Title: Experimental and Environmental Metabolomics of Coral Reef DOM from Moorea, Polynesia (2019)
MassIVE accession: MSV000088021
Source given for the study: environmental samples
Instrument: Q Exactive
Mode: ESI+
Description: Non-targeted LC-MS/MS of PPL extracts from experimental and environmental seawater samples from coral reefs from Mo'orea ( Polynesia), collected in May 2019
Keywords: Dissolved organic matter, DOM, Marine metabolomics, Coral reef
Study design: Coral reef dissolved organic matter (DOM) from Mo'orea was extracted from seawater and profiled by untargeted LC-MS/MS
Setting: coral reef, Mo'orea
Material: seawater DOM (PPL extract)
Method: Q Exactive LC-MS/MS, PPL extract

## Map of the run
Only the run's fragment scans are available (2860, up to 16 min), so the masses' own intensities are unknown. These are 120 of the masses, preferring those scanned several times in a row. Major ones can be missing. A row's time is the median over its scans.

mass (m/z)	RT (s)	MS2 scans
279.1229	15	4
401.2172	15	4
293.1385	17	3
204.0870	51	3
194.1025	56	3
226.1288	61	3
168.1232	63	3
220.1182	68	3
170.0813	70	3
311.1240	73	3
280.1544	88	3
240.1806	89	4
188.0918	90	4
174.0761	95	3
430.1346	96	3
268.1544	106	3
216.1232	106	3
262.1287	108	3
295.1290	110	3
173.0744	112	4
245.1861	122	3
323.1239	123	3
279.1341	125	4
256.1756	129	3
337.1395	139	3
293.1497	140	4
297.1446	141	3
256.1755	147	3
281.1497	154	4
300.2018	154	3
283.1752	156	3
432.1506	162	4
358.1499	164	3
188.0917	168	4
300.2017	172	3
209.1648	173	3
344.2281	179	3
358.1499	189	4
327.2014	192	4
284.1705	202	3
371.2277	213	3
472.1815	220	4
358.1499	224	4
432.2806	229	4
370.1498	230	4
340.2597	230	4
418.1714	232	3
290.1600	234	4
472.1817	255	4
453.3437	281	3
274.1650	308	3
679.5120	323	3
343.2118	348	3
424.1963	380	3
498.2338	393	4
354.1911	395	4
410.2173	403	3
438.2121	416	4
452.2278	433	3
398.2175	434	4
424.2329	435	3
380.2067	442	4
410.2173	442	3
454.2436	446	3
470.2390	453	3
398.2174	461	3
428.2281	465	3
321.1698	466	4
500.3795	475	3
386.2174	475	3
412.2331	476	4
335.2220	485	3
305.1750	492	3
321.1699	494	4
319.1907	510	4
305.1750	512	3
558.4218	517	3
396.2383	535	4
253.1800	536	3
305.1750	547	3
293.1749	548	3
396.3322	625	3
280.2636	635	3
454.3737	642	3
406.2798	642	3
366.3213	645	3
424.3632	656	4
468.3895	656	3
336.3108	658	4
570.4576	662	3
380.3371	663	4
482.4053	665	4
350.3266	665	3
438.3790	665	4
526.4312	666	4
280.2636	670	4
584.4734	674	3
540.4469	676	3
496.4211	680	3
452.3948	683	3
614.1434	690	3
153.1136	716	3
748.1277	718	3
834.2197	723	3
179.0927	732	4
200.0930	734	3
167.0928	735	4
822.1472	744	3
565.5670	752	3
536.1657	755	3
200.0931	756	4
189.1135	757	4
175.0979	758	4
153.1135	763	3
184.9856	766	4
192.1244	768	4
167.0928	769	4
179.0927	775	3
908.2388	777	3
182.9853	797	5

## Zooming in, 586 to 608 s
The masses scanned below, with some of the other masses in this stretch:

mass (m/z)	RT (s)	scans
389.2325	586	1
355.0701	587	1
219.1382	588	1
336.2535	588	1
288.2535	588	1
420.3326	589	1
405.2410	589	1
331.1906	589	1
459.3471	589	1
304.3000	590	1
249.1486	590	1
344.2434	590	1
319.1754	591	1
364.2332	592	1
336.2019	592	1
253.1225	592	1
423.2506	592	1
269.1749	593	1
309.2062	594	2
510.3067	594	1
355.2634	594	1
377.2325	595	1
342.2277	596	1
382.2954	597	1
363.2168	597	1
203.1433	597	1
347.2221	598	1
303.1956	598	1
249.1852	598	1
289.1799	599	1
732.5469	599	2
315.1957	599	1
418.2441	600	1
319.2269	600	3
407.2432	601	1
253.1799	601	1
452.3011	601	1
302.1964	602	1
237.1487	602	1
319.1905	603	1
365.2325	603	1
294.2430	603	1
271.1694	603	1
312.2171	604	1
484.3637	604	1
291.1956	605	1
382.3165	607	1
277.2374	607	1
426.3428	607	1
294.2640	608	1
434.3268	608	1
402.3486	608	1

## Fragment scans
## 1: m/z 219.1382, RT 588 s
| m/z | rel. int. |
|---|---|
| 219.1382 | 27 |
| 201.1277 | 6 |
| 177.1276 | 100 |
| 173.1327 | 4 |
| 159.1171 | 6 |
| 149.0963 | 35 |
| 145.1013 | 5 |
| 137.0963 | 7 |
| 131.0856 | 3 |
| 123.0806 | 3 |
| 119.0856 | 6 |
Composition C14H19O2+; not identified further.
Peak assignments:
- 119.0856 C9H11+
- 137.0963 C9H13O+ (loss of C5H6O)
- 145.1013 C11H13+ (loss of C3H6O2)
- 149.0963 C10H13O+ (loss of C4H6O)
- 159.1171 C12H15+ (loss of C2H4O2)
- 173.1327 C13H17+ (loss of CH2O2)
- 177.1276 C12H17O+ (loss of C2H2O)
- 201.1277 C14H17O+ (loss of H2O)
- 219.1382 precursor

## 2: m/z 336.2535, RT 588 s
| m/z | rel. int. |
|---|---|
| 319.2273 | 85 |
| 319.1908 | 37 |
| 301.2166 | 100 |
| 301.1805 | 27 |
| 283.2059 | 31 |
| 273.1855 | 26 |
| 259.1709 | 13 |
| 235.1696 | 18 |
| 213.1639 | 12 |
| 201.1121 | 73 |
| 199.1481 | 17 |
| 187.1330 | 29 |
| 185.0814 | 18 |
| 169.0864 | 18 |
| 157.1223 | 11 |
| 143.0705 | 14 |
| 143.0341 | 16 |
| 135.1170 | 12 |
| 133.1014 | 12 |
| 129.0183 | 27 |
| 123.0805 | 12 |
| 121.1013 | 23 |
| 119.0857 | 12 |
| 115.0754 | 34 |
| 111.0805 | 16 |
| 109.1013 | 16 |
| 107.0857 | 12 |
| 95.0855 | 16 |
C20H34NO3+; most likely C20H30O3 as [M+NH4]+. No structure assigned.
Peak assignments:
- 95.0855 C7H11+
- 107.0857 C8H11+
- 109.1013 C8H13+
- 111.0805 C7H11O+
- 115.0754 C6H11O2+
- 119.0857 C9H11+
- 121.1013 C9H13+
- 123.0805 C8H11O+
- 133.1014 C10H13+
- 135.1170 C10H15+
- 143.0705 C7H11O3+
- 157.1223 C9H17O2+
- 169.0864 C9H13O3+
- 187.1330 C10H19O3+
- 235.1696 C15H23O2+
- 273.1855 C18H25O2+
- 283.2059 C20H27O+ (loss of 2 H2O + NH3)
- 301.2166 C20H29O2+ (loss of H2O + NH3)
- 319.2273 C20H31O3+ (loss of NH3)

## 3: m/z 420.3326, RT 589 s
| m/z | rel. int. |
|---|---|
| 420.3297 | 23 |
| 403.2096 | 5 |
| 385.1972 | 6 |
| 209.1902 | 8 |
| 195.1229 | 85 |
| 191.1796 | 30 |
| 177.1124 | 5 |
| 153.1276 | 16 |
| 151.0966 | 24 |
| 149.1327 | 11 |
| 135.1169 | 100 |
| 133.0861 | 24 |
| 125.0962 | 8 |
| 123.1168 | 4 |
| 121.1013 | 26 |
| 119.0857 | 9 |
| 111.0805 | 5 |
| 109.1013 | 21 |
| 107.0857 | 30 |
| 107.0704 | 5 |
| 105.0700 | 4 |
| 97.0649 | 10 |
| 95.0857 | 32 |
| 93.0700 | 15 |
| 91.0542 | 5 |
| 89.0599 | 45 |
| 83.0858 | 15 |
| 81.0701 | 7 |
C22H46NO6+; most likely C22H42O6 as [M+NH4]+. No structure assigned.
Peak assignments:
- 81.0701 C6H9+
- 83.0858 C6H11+
- 91.0542 C7H7+
- 93.0700 C7H9+
- 95.0857 C7H11+
- 97.0649 C6H9O+
- 107.0704 C4H11O3+
- 107.0857 C8H11+
- 109.1013 C8H13+
- 111.0805 C7H11O+
- 119.0857 C9H11+
- 121.1013 C9H13+
- 123.1168 C9H15+
- 125.0962 C8H13O+
- 135.1169 C10H15+
- 149.1327 C11H17+
- 151.0966 C6H15O4+
- 153.1276 C10H17O+
- 191.1796 C14H23+
- 195.1229 C8H19O5+
- 209.1902 C14H25O+
- 420.3297 precursor

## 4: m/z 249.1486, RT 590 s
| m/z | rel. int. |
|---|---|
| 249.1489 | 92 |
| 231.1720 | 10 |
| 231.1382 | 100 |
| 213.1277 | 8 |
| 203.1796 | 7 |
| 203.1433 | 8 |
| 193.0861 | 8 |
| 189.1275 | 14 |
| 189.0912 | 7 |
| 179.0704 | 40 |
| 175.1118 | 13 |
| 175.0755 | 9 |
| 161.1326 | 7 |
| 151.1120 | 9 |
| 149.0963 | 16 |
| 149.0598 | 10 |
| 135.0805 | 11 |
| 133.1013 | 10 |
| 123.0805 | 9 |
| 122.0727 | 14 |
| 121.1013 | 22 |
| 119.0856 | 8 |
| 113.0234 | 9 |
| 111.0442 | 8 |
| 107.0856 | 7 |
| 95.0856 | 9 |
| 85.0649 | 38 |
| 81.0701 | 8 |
Composition C15H21O3+; not identified further.
Peak assignments:
- 81.0701 C6H9+
- 85.0649 C5H9O+
- 95.0856 C7H11+
- 107.0856 C8H11+
- 111.0442 C6H7O2+
- 113.0234 C5H5O3+
- 119.0856 C9H11+
- 121.1013 C9H13+
- 122.0727 C8H10O+•
- 123.0805 C8H11O+
- 133.1013 C10H13+
- 135.0805 C9H11O+
- 149.0598 C9H9O2+
- 149.0963 C10H13O+
- 151.1120 C10H15O+ (loss of C5H6O2)
- 161.1326 C12H17+ (loss of C3H4O3)
- 175.0755 C11H11O2+ (loss of C4H10O)
- 175.1118 C12H15O+ (loss of C3H6O2)
- 179.0704 C10H11O3+ (loss of C5H10)
- 189.0912 C12H13O2+ (loss of C3H8O)
- 189.1275 C13H17O+ (loss of C2H4O2)
- 193.0861 C11H13O3+ (loss of C4H8)
- 203.1433 C14H19O+ (loss of CH2O2)
- 213.1277 C15H17O+ (loss of 2 H2O)
- 231.1382 C15H19O2+ (loss of H2O)
- 249.1489 precursor

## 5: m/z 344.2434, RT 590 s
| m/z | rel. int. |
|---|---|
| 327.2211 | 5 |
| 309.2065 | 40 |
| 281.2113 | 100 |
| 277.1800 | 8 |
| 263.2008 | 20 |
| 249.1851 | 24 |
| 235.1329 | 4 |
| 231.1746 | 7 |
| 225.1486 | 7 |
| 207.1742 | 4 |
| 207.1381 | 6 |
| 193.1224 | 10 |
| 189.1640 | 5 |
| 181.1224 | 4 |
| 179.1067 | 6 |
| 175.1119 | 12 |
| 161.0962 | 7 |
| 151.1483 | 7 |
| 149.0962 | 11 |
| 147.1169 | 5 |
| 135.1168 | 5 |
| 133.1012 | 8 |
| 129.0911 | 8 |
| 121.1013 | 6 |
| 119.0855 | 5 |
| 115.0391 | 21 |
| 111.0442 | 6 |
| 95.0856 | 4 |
C18H34NO5+; most likely C18H30O5 as [M+NH4]+. No structure assigned.
Peak assignments:
- 95.0856 C7H11+
- 111.0442 C6H7O2+
- 115.0391 C5H7O3+
- 119.0855 C9H11+
- 121.1013 C9H13+
- 129.0911 C7H13O2+
- 133.1012 C10H13+
- 135.1168 C10H15+
- 147.1169 C11H15+
- 149.0962 C10H13O+
- 151.1483 C11H19+
- 161.0962 C11H13O+
- 175.1119 C12H15O+
- 179.1067 C11H15O2+
- 181.1224 C11H17O2+
- 189.1640 C14H21+
- 207.1742 C14H23O+
- 225.1486 C13H21O3+
- 231.1746 C16H23O+
- 249.1851 C16H25O2+
- 263.2008 C17H27O2+
- 277.1800 C17H25O3+
- 281.2113 C17H29O3+ (loss of CH5NO2)
- 309.2065 C18H29O4+ (loss of H2O + NH3)

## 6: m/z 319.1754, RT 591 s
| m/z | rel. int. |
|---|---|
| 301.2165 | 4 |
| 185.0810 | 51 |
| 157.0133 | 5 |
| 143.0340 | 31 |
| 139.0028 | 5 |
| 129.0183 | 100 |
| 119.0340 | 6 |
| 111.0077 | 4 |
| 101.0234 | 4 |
C15H27O7+; most likely C15H26O7 as [M+H]+. No structure assigned. Class: Carboxylic acids and derivatives.
Peak assignments:
- 119.0340 C4H7O4+
- 129.0183 C5H5O4+
- 143.0340 C6H7O4+
- 157.0133 C6H5O5+
- 185.0810 C9H13O4+
Candidates for C15H26O7 [M+H]+, with the chance of each:
- CCCCOC(=O)CC(O)(CC(=O)OCCCC)C(=O)OC (in silico), p=0.12
- CCCCOC(=O)CC(O)(CC(=O)OC)C(=O)OCCCC (in silico), p=0.07
- CCCCOC(CC(=O)OC)(CC(=O)OCCC)C(=O)OC, p=0.03
- none of these, p=0.78

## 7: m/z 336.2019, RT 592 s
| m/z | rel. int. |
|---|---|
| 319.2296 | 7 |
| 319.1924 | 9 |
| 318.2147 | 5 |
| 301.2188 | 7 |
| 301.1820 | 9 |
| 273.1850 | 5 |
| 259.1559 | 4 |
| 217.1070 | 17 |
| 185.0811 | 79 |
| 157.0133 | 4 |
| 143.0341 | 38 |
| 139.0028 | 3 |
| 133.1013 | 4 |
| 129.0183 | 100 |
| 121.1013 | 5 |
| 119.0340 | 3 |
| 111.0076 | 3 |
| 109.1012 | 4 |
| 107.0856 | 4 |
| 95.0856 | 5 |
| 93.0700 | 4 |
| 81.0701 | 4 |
Elutes with scan 6, and together they fit one molecule, C15H26O7, as [M+H]+ there and [M+NH4]+ here. The ion is then C15H30NO7+.
Peak assignments:
- 95.0856 C7H11+
- 121.1013 C9H13+
- 129.0183 C5H5O4+
- 143.0341 C6H7O4+
- 157.0133 C6H5O5+
- 217.1070 C10H17O5+
Candidates for C15H26O7 [M+NH4]+, with the chance of each:
- CCCCOC(=O)CC(O)(CC(=O)OCCCC)C(=O)OC (in silico), p=0.08
- CCCCOC(=O)CC(O)(CC(=O)OC)C(=O)OCCCC (in silico), p=0.04
- none of these, p=0.88

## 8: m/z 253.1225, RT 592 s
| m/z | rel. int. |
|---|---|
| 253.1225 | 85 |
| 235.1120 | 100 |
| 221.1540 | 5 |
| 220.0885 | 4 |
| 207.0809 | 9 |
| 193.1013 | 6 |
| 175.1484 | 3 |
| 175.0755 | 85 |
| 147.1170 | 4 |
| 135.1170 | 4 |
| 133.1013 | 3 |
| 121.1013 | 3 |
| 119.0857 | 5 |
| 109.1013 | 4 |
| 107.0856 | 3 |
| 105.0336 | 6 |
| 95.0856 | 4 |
C17H17O2+; most likely C17H16O2 as [M+H]+. No structure assigned.
Peak assignments:
- 105.0336 C7H5O+
- 119.0857 C9H11+
- 175.0755 C11H11O2+ (loss of C6H6)
- 193.1013 C15H13+ (loss of C2H4O2)
- 207.0809 C15H11O+ (loss of C2H6O)
- 235.1120 C17H15O+ (loss of H2O)
- 253.1225 precursor

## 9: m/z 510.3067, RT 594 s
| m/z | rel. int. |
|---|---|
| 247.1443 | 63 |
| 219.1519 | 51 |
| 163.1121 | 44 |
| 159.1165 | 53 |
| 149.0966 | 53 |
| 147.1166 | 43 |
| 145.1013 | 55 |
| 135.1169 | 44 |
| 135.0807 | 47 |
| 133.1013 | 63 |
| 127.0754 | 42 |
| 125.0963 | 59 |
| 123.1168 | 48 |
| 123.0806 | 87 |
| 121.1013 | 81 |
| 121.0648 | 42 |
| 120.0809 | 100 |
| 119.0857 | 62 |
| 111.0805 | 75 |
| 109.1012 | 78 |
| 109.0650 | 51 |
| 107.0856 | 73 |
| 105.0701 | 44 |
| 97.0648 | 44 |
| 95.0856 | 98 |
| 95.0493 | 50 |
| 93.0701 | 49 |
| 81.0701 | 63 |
Composition C27H44NO8+; not identified further.
Peak assignments:
- 81.0701 C6H9+
- 93.0701 C7H9+
- 95.0493 C6H7O+
- 95.0856 C7H11+
- 97.0648 C6H9O+
- 105.0701 C8H9+
- 107.0856 C8H11+
- 109.0650 C7H9O+
- 109.1012 C8H13+
- 111.0805 C7H11O+
- 119.0857 C9H11+
- 121.0648 C8H9O+
- 121.1013 C9H13+
- 123.0806 C8H11O+
- 123.1168 C9H15+
- 125.0963 C8H13O+
- 127.0754 C7H11O2+
- 133.1013 C10H13+
- 135.0807 C9H11O+
- 135.1169 C10H15+
- 145.1013 C11H13+
- 147.1166 C11H15+
- 149.0966 C10H13O+
- 159.1165 C12H15+
- 163.1121 C11H15O+

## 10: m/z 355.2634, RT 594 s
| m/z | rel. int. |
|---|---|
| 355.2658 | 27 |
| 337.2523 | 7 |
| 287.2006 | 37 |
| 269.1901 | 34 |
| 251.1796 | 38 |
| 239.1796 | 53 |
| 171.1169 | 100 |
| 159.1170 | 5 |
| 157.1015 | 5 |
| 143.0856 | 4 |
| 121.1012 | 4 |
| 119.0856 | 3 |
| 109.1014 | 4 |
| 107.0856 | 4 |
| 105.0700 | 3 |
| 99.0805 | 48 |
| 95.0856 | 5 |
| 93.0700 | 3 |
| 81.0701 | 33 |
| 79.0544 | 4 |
Composition C24H35O2+; not identified further.
Peak assignments:
- 81.0701 C6H9+
- 95.0856 C7H11+
- 99.0805 C6H11O+
- 109.1014 C8H13+
- 121.1012 C9H13+
- 157.1015 C12H13+
- 159.1170 C12H15+
- 171.1169 C13H15+
- 239.1796 C18H23+
- 251.1796 C19H23+
- 269.1901 C19H25O+ (loss of C5H10O)
- 287.2006 C19H27O2+ (loss of C5H8)
- 337.2523 C24H33O+ (loss of H2O)
- 355.2658 precursor

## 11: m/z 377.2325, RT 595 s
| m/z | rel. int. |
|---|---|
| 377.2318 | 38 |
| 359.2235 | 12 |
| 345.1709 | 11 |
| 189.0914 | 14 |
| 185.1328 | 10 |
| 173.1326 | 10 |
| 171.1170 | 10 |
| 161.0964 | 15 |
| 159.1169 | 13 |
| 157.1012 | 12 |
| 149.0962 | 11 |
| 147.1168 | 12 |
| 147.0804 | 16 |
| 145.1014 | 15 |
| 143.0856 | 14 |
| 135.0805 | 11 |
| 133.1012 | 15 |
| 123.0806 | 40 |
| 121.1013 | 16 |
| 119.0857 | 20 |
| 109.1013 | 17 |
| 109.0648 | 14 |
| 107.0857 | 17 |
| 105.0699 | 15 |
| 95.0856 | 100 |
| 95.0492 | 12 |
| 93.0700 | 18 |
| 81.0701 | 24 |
Composition C22H33O5+; not identified further.
Peak assignments:
- 81.0701 C6H9+
- 93.0700 C7H9+
- 95.0492 C6H7O+
- 95.0856 C7H11+
- 105.0699 C8H9+
- 107.0857 C8H11+
- 109.0648 C7H9O+
- 109.1013 C8H13+
- 119.0857 C9H11+
- 121.1013 C9H13+
- 123.0806 C8H11O+
- 133.1012 C10H13+
- 135.0805 C9H11O+
- 143.0856 C11H11+
- 145.1014 C11H13+
- 147.0804 C10H11O+
- 147.1168 C11H15+
- 149.0962 C10H13O+
- 157.1012 C12H13+
- 159.1169 C12H15+
- 161.0964 C11H13O+
- 171.1170 C13H15+
- 173.1326 C13H17+
- 185.1328 C14H17+
- 189.0914 C12H13O2+
- 359.2235 C22H31O4+ (loss of H2O)
- 377.2318 precursor

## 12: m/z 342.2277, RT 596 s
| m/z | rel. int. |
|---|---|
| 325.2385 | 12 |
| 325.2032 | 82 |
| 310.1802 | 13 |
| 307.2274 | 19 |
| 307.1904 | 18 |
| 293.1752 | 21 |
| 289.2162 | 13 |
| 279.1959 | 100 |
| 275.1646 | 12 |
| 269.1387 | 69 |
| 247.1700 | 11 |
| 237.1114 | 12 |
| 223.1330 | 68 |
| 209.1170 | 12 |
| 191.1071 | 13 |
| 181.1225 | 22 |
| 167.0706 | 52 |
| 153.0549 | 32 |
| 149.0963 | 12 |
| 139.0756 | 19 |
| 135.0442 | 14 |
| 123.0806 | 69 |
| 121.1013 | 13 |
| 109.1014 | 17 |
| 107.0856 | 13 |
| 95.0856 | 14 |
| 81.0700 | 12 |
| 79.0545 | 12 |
C18H32NO5+; most likely C18H28O5 as [M+NH4]+. No structure assigned.
Peak assignments:
- 79.0545 C6H7+
- 81.0700 C6H9+
- 95.0856 C7H11+
- 107.0856 C8H11+
- 109.1014 C8H13+
- 121.1013 C9H13+
- 123.0806 C8H11O+
- 135.0442 C8H7O2+
- 139.0756 C8H11O2+
- 149.0963 C10H13O+
- 153.0549 C8H9O3+
- 167.0706 C9H11O3+
- 181.1225 C11H17O2+
- 209.1170 C12H17O3+
- 223.1330 C13H19O3+
- 247.1700 C16H23O2+
- 269.1387 C14H21O5+ (loss of C4H11N)
- 275.1646 C17H23O3+
- 279.1959 C17H27O3+ (loss of CH5NO2)
- 293.1752 C17H25O4+
- 307.1904 C18H27O4+ (loss of H2O + NH3)

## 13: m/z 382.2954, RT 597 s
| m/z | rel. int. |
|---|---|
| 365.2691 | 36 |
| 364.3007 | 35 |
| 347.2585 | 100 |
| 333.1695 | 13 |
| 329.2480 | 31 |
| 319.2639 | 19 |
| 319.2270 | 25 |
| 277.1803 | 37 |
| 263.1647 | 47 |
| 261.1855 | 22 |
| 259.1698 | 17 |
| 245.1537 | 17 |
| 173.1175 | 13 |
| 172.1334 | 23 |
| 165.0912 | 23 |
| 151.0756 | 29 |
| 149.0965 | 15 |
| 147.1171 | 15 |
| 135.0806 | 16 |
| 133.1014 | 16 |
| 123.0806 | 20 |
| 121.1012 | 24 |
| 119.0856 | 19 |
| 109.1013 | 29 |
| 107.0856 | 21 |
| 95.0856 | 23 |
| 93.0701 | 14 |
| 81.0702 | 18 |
Composition C22H40NO4+; not identified further.
Peak assignments:
- 81.0702 C6H9+
- 93.0701 C7H9+
- 95.0856 C7H11+
- 107.0856 C8H11+
- 109.1013 C8H13+
- 119.0856 C9H11+
- 121.1012 C9H13+
- 123.0806 C8H11O+
- 133.1014 C10H13+
- 135.0806 C9H11O+
- 147.1171 C11H15+
- 149.0965 C10H13O+
- 151.0756 C9H11O2+
- 165.0912 C10H13O2+
- 172.1334 C9H18NO2+
- 173.1175 C9H17O3+
- 319.2270 C20H31O3+
- 319.2639 C21H35O2+ (loss of CH5NO2)
- 329.2480 C22H33O2+ (loss of 2 H2O + NH3)
- 347.2585 C22H35O3+ (loss of H2O + NH3)
- 365.2691 C22H37O4+ (loss of NH3)

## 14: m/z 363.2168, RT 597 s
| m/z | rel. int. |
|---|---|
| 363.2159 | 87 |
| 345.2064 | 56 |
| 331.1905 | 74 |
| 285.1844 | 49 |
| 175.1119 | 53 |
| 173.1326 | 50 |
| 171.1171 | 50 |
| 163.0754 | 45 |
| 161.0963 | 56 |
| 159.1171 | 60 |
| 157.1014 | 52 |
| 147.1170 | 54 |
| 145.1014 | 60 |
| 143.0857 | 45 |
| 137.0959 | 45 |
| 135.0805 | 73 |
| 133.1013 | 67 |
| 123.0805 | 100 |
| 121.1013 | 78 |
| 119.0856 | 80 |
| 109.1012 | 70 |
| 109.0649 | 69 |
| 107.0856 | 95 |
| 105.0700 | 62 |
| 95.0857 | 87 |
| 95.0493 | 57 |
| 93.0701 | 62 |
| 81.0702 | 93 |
C21H31O5+; most likely C21H30O5 as [M+H]+. No structure assigned.
Peak assignments:
- 81.0702 C6H9+
- 93.0701 C7H9+
- 95.0493 C6H7O+
- 95.0857 C7H11+
- 105.0700 C8H9+
- 107.0856 C8H11+
- 109.0649 C7H9O+
- 109.1012 C8H13+
- 119.0856 C9H11+
- 121.1013 C9H13+
- 123.0805 C8H11O+
- 133.1013 C10H13+
- 135.0805 C9H11O+
- 137.0959 C9H13O+
- 143.0857 C11H11+
- 145.1014 C11H13+
- 147.1170 C11H15+
- 157.1014 C12H13+
- 159.1171 C12H15+
- 161.0963 C11H13O+
- 163.0754 C10H11O2+
- 171.1171 C13H15+
- 173.1326 C13H17+
- 175.1119 C12H15O+
- 285.1844 C19H25O2+ (loss of C2H6O3)
- 331.1905 C20H27O4+ (loss of CH4O)
- 345.2064 C21H29O4+ (loss of H2O)
- 363.2159 precursor

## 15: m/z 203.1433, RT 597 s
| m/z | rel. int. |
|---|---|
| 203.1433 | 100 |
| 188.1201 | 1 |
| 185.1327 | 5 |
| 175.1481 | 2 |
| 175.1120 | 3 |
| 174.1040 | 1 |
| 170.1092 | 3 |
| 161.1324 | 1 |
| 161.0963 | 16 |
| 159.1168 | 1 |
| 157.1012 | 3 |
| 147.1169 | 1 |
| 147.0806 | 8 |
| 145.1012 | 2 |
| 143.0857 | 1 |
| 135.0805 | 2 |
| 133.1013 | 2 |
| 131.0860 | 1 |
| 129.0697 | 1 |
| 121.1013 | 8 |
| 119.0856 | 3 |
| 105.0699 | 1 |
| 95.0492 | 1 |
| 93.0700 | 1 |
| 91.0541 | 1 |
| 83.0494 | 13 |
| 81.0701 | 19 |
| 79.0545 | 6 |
Composition C14H19O+; not identified further.
Peak assignments:
- 79.0545 C6H7+
- 81.0701 C6H9+
- 83.0494 C5H7O+
- 105.0699 C8H9+ (loss of C6H10O)
- 119.0856 C9H11+ (loss of C5H8O)
- 121.1013 C9H13+ (loss of C5H6O)
- 131.0860 C10H11+ (loss of C4H8O)
- 133.1013 C10H13+ (loss of C4H6O)
- 135.0805 C9H11O+ (loss of C5H8)
- 143.0857 C11H11+ (loss of C3H8O)
- 145.1012 C11H13+ (loss of C3H6O)
- 147.0806 C10H11O+ (loss of C4H8)
- 147.1169 C11H15+ (loss of C3H4O)
- 157.1012 C12H13+ (loss of C2H6O)
- 159.1168 C12H15+ (loss of C2H4O)
- 161.0963 C11H13O+ (loss of C3H6)
- 161.1324 C12H17+ (loss of C2H2O)
- 170.1092 C13H14+•
- 175.1120 C12H15O+ (loss of C2H4)
- 175.1481 C13H19+ (loss of CO)
- 185.1327 C14H17+ (loss of H2O)
- 203.1433 precursor

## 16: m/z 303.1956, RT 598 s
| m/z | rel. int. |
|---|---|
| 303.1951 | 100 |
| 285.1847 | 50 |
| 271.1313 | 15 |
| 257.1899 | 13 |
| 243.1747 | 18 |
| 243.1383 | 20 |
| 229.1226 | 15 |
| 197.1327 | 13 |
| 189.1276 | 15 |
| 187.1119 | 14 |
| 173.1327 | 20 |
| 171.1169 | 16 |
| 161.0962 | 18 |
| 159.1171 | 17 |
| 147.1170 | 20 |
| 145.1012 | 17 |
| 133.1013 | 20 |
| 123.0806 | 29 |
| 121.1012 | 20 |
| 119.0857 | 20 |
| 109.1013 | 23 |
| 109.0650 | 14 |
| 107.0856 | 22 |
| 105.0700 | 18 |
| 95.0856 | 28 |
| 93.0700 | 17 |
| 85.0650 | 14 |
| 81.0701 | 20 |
Composition C19H27O3+; not identified further.
Peak assignments:
- 81.0701 C6H9+
- 85.0650 C5H9O+
- 93.0700 C7H9+
- 95.0856 C7H11+
- 105.0700 C8H9+
- 107.0856 C8H11+
- 109.0650 C7H9O+
- 109.1013 C8H13+
- 119.0857 C9H11+
- 121.1012 C9H13+
- 123.0806 C8H11O+
- 133.1013 C10H13+
- 145.1012 C11H13+
- 147.1170 C11H15+
- 159.1171 C12H15+
- 161.0962 C11H13O+
- 171.1169 C13H15+
- 173.1327 C13H17+
- 187.1119 C13H15O+
- 189.1276 C13H17O+
- 197.1327 C15H17+
- 229.1226 C15H17O2+ (loss of C4H10O)
- 243.1383 C16H19O2+ (loss of C3H8O)
- 243.1747 C17H23O+ (loss of C2H4O2)
- 257.1899 C18H25O+ (loss of CH2O2)
- 285.1847 C19H25O2+ (loss of H2O)
- 303.1951 precursor

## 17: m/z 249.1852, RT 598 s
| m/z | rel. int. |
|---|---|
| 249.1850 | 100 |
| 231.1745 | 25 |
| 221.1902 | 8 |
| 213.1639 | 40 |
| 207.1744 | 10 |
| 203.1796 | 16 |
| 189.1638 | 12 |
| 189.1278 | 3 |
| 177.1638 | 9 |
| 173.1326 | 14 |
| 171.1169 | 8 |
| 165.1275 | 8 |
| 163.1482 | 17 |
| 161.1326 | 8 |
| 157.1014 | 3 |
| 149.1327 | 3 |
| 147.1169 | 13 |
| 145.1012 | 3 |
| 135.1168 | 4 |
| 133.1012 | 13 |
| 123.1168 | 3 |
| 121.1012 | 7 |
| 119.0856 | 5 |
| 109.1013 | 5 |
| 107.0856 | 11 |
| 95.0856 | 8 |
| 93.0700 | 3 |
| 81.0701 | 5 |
Composition C16H25O2+; not identified further.
Peak assignments:
- 81.0701 C6H9+
- 93.0700 C7H9+
- 95.0856 C7H11+
- 107.0856 C8H11+
- 109.1013 C8H13+
- 119.0856 C9H11+
- 121.1012 C9H13+
- 123.1168 C9H15+
- 133.1012 C10H13+
- 135.1168 C10H15+
- 145.1012 C11H13+
- 147.1169 C11H15+
- 149.1327 C11H17+
- 161.1326 C12H17+ (loss of C4H8O2)
- 163.1482 C12H19+ (loss of C4H6O2)
- 165.1275 C11H17O+ (loss of C5H8O)
- 171.1169 C13H15+
- 173.1326 C13H17+ (loss of C3H8O2)
- 177.1638 C13H21+ (loss of C3H4O2)
- 189.1278 C13H17O+ (loss of C3H8O)
- 189.1638 C14H21+ (loss of C2H4O2)
- 203.1796 C15H23+ (loss of CH2O2)
- 207.1744 C14H23O+ (loss of C2H2O)
- 213.1639 C16H21+ (loss of 2 H2O)
- 221.1902 C15H25O+ (loss of CO)
- 231.1745 C16H23O+ (loss of H2O)
- 249.1850 precursor

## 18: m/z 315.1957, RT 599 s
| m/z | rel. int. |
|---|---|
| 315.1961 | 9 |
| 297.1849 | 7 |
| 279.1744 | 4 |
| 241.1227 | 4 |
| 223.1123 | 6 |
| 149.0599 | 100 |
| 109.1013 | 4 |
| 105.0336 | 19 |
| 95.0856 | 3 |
Composition C20H27O3+; not identified further.
Peak assignments:
- 105.0336 C7H5O+
- 109.1013 C8H13+
- 149.0599 C9H9O2+
- 297.1849 C20H25O2+ (loss of H2O)
- 315.1961 precursor

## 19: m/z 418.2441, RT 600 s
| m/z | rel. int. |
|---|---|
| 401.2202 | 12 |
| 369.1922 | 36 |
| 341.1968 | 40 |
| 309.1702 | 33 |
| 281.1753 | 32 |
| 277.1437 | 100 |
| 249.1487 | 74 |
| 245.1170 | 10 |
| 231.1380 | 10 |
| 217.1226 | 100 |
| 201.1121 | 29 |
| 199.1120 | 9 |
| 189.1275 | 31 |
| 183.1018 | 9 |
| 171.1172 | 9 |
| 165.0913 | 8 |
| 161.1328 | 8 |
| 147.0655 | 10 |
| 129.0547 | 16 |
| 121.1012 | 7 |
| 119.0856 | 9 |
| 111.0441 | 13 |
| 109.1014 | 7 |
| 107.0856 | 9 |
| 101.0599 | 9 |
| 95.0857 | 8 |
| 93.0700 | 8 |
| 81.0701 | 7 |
C20H36NO8+; most likely C20H32O8 as [M+NH4]+. No structure assigned.
Peak assignments:
- 81.0701 C6H9+
- 93.0700 C7H9+
- 95.0857 C7H11+
- 101.0599 C5H9O2+
- 107.0856 C8H11+
- 109.1014 C8H13+
- 111.0441 C6H7O2+
- 119.0856 C9H11+
- 121.1012 C9H13+
- 129.0547 C6H9O3+
- 147.0655 C6H11O4+
- 161.1328 C12H17+
- 165.0913 C10H13O2+
- 171.1172 C13H15+
- 183.1018 C10H15O3+
- 189.1275 C13H17O+
- 199.1120 C14H15O+
- 201.1121 C10H17O4+
- 217.1226 C14H17O2+
- 281.1753 C16H25O4+
- 309.1702 C17H25O5+
- 341.1968 C18H29O6+ (loss of C2H7NO2)
- 369.1922 C19H29O7+

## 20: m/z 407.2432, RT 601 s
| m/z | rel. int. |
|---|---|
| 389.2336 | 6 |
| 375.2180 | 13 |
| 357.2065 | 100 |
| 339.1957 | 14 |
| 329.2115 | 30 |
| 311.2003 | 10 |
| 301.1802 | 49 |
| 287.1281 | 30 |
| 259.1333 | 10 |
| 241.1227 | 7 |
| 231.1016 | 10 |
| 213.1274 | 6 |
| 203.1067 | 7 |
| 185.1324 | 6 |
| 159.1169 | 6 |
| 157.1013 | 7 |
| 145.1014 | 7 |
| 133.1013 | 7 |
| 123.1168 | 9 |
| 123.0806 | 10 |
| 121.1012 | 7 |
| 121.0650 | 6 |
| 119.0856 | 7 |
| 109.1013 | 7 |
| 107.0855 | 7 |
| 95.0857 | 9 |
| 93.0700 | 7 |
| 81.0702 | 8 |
C23H35O6+; most likely C23H34O6 as [M+H]+. No structure assigned.
Peak assignments:
- 81.0702 C6H9+
- 93.0700 C7H9+
- 95.0857 C7H11+
- 107.0855 C8H11+
- 109.1013 C8H13+
- 119.0856 C9H11+
- 121.0650 C8H9O+
- 121.1012 C9H13+
- 123.0806 C8H11O+
- 123.1168 C9H15+
- 133.1013 C10H13+
- 145.1014 C11H13+
- 157.1013 C12H13+
- 159.1169 C12H15+
- 185.1324 C14H17+
- 203.1067 C13H15O2+
- 213.1274 C15H17O+
- 231.1016 C14H15O3+
- 259.1333 C16H19O3+
- 301.1802 C19H25O3+
- 311.2003 C21H27O2+
- 329.2115 C21H29O3+ (loss of C2H6O3)
- 339.1957 C22H27O3+
- 357.2065 C22H29O4+
- 375.2180 C22H31O5+ (loss of CH4O)
- 389.2336 C23H33O5+ (loss of H2O)

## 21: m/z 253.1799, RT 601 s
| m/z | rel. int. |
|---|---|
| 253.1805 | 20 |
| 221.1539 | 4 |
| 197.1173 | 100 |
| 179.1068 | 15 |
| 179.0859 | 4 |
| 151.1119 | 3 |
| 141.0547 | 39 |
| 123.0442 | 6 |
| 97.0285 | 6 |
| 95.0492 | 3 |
C15H25O3+; most likely C15H24O3 as [M+H]+. No structure assigned.
Peak assignments:
- 97.0285 C5H5O2+
- 123.0442 C7H7O2+
- 141.0547 C7H9O3+
- 179.1068 C11H15O2+ (loss of C4H10O)
- 197.1173 C11H17O3+ (loss of C4H8)
- 253.1805 precursor

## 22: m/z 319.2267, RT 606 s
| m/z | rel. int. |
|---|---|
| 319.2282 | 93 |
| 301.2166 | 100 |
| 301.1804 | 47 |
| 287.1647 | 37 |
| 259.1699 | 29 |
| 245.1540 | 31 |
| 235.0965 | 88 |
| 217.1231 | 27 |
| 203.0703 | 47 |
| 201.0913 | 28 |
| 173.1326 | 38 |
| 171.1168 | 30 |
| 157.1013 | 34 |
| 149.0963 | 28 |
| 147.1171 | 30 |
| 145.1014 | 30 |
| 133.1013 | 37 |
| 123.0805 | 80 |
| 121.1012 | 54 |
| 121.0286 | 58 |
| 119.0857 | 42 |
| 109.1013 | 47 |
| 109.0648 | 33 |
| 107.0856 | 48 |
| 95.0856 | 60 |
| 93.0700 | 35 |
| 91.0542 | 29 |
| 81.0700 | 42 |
Composition C20H31O3+; not identified further.
Peak assignments:
- 81.0700 C6H9+
- 91.0542 C7H7+
- 93.0700 C7H9+
- 95.0856 C7H11+
- 107.0856 C8H11+
- 109.0648 C7H9O+
- 109.1013 C8H13+
- 119.0857 C9H11+
- 121.0286 C7H5O2+
- 121.1012 C9H13+
- 123.0805 C8H11O+
- 133.1013 C10H13+
- 145.1014 C11H13+
- 147.1171 C11H15+
- 149.0963 C10H13O+
- 157.1013 C12H13+
- 171.1168 C13H15+
- 173.1326 C13H17+
- 217.1231 C14H17O2+
- 245.1540 C16H21O2+ (loss of C4H10O)
- 259.1699 C17H23O2+ (loss of C3H8O)
- 301.2166 C20H29O2+ (loss of H2O)
- 319.2282 precursor

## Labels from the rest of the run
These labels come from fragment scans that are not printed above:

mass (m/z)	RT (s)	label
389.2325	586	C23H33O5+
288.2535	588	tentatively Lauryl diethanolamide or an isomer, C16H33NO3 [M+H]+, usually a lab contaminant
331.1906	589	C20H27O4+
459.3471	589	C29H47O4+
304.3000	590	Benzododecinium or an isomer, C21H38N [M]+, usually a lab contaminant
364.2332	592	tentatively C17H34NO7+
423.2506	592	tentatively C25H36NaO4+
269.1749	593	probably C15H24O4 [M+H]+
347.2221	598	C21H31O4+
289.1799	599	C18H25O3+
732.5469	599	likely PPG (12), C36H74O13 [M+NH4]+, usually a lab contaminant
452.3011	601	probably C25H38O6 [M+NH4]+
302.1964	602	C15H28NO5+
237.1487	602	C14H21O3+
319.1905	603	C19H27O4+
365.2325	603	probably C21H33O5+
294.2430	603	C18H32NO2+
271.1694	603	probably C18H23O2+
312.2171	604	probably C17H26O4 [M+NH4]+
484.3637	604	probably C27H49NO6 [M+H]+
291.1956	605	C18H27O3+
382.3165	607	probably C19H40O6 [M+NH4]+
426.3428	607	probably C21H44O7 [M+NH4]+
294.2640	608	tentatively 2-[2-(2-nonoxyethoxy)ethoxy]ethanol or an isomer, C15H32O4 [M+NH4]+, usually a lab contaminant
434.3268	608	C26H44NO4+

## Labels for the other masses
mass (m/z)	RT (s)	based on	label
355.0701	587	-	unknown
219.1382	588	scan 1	C14H19O2+
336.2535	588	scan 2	probably C20H30O3 [M+NH4]+
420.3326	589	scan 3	probably C22H42O6 [M+NH4]+
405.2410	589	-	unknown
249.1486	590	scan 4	C15H21O3+
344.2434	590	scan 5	probably C18H30O5 [M+NH4]+
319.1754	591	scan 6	probably C15H26O7 [M+H]+
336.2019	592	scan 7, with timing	probably [M+NH4]+ of the molecule that gives 319.1754 (C15H26O7)
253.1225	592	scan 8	probably C17H16O2 [M+H]+
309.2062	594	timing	probably [M+H-H2O]+ of the molecule that gives 344.2434 (C18H30O5)
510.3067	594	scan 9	C27H44NO8+
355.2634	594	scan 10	C24H35O2+
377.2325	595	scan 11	C22H33O5+
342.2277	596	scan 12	probably C18H28O5 [M+NH4]+
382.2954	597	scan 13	C22H40NO4+
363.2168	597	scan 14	probably C21H30O5 [M+H]+
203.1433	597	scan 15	C14H19O+
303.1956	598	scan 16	C19H27O3+
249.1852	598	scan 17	C16H25O2+
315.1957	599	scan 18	C20H27O3+
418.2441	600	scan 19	probably C20H32O8 [M+NH4]+
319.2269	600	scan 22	C20H31O3+
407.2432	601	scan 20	probably C23H34O6 [M+H]+
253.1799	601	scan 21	probably C15H24O3 [M+H]+
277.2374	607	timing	probably [M+H]+ of the molecule that gives 294.2640 (tentatively 2-[2-(2-nonoxyethoxy)ethoxy]ethanol or an isomer), usually a lab contaminant
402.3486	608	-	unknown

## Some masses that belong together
- At 590 s, 2 masses probably come from one molecule, C18H30O5: 344.2434 [M+NH4]+ and 309.2062 [M+H-H2O]+.
- At 591 s, 2 masses probably come from one molecule, C15H26O7: 319.1754 [M+H]+ and 336.2019 [M+NH4]+.
- At 608 s, 2 masses probably come from one molecule, tentatively 2-[2-(2-nonoxyethoxy)ethoxy]ethanol or an isomer (C15H32O4), usually a lab contaminant: 294.2640 [M+NH4]+ and 277.2374 [M+H]+.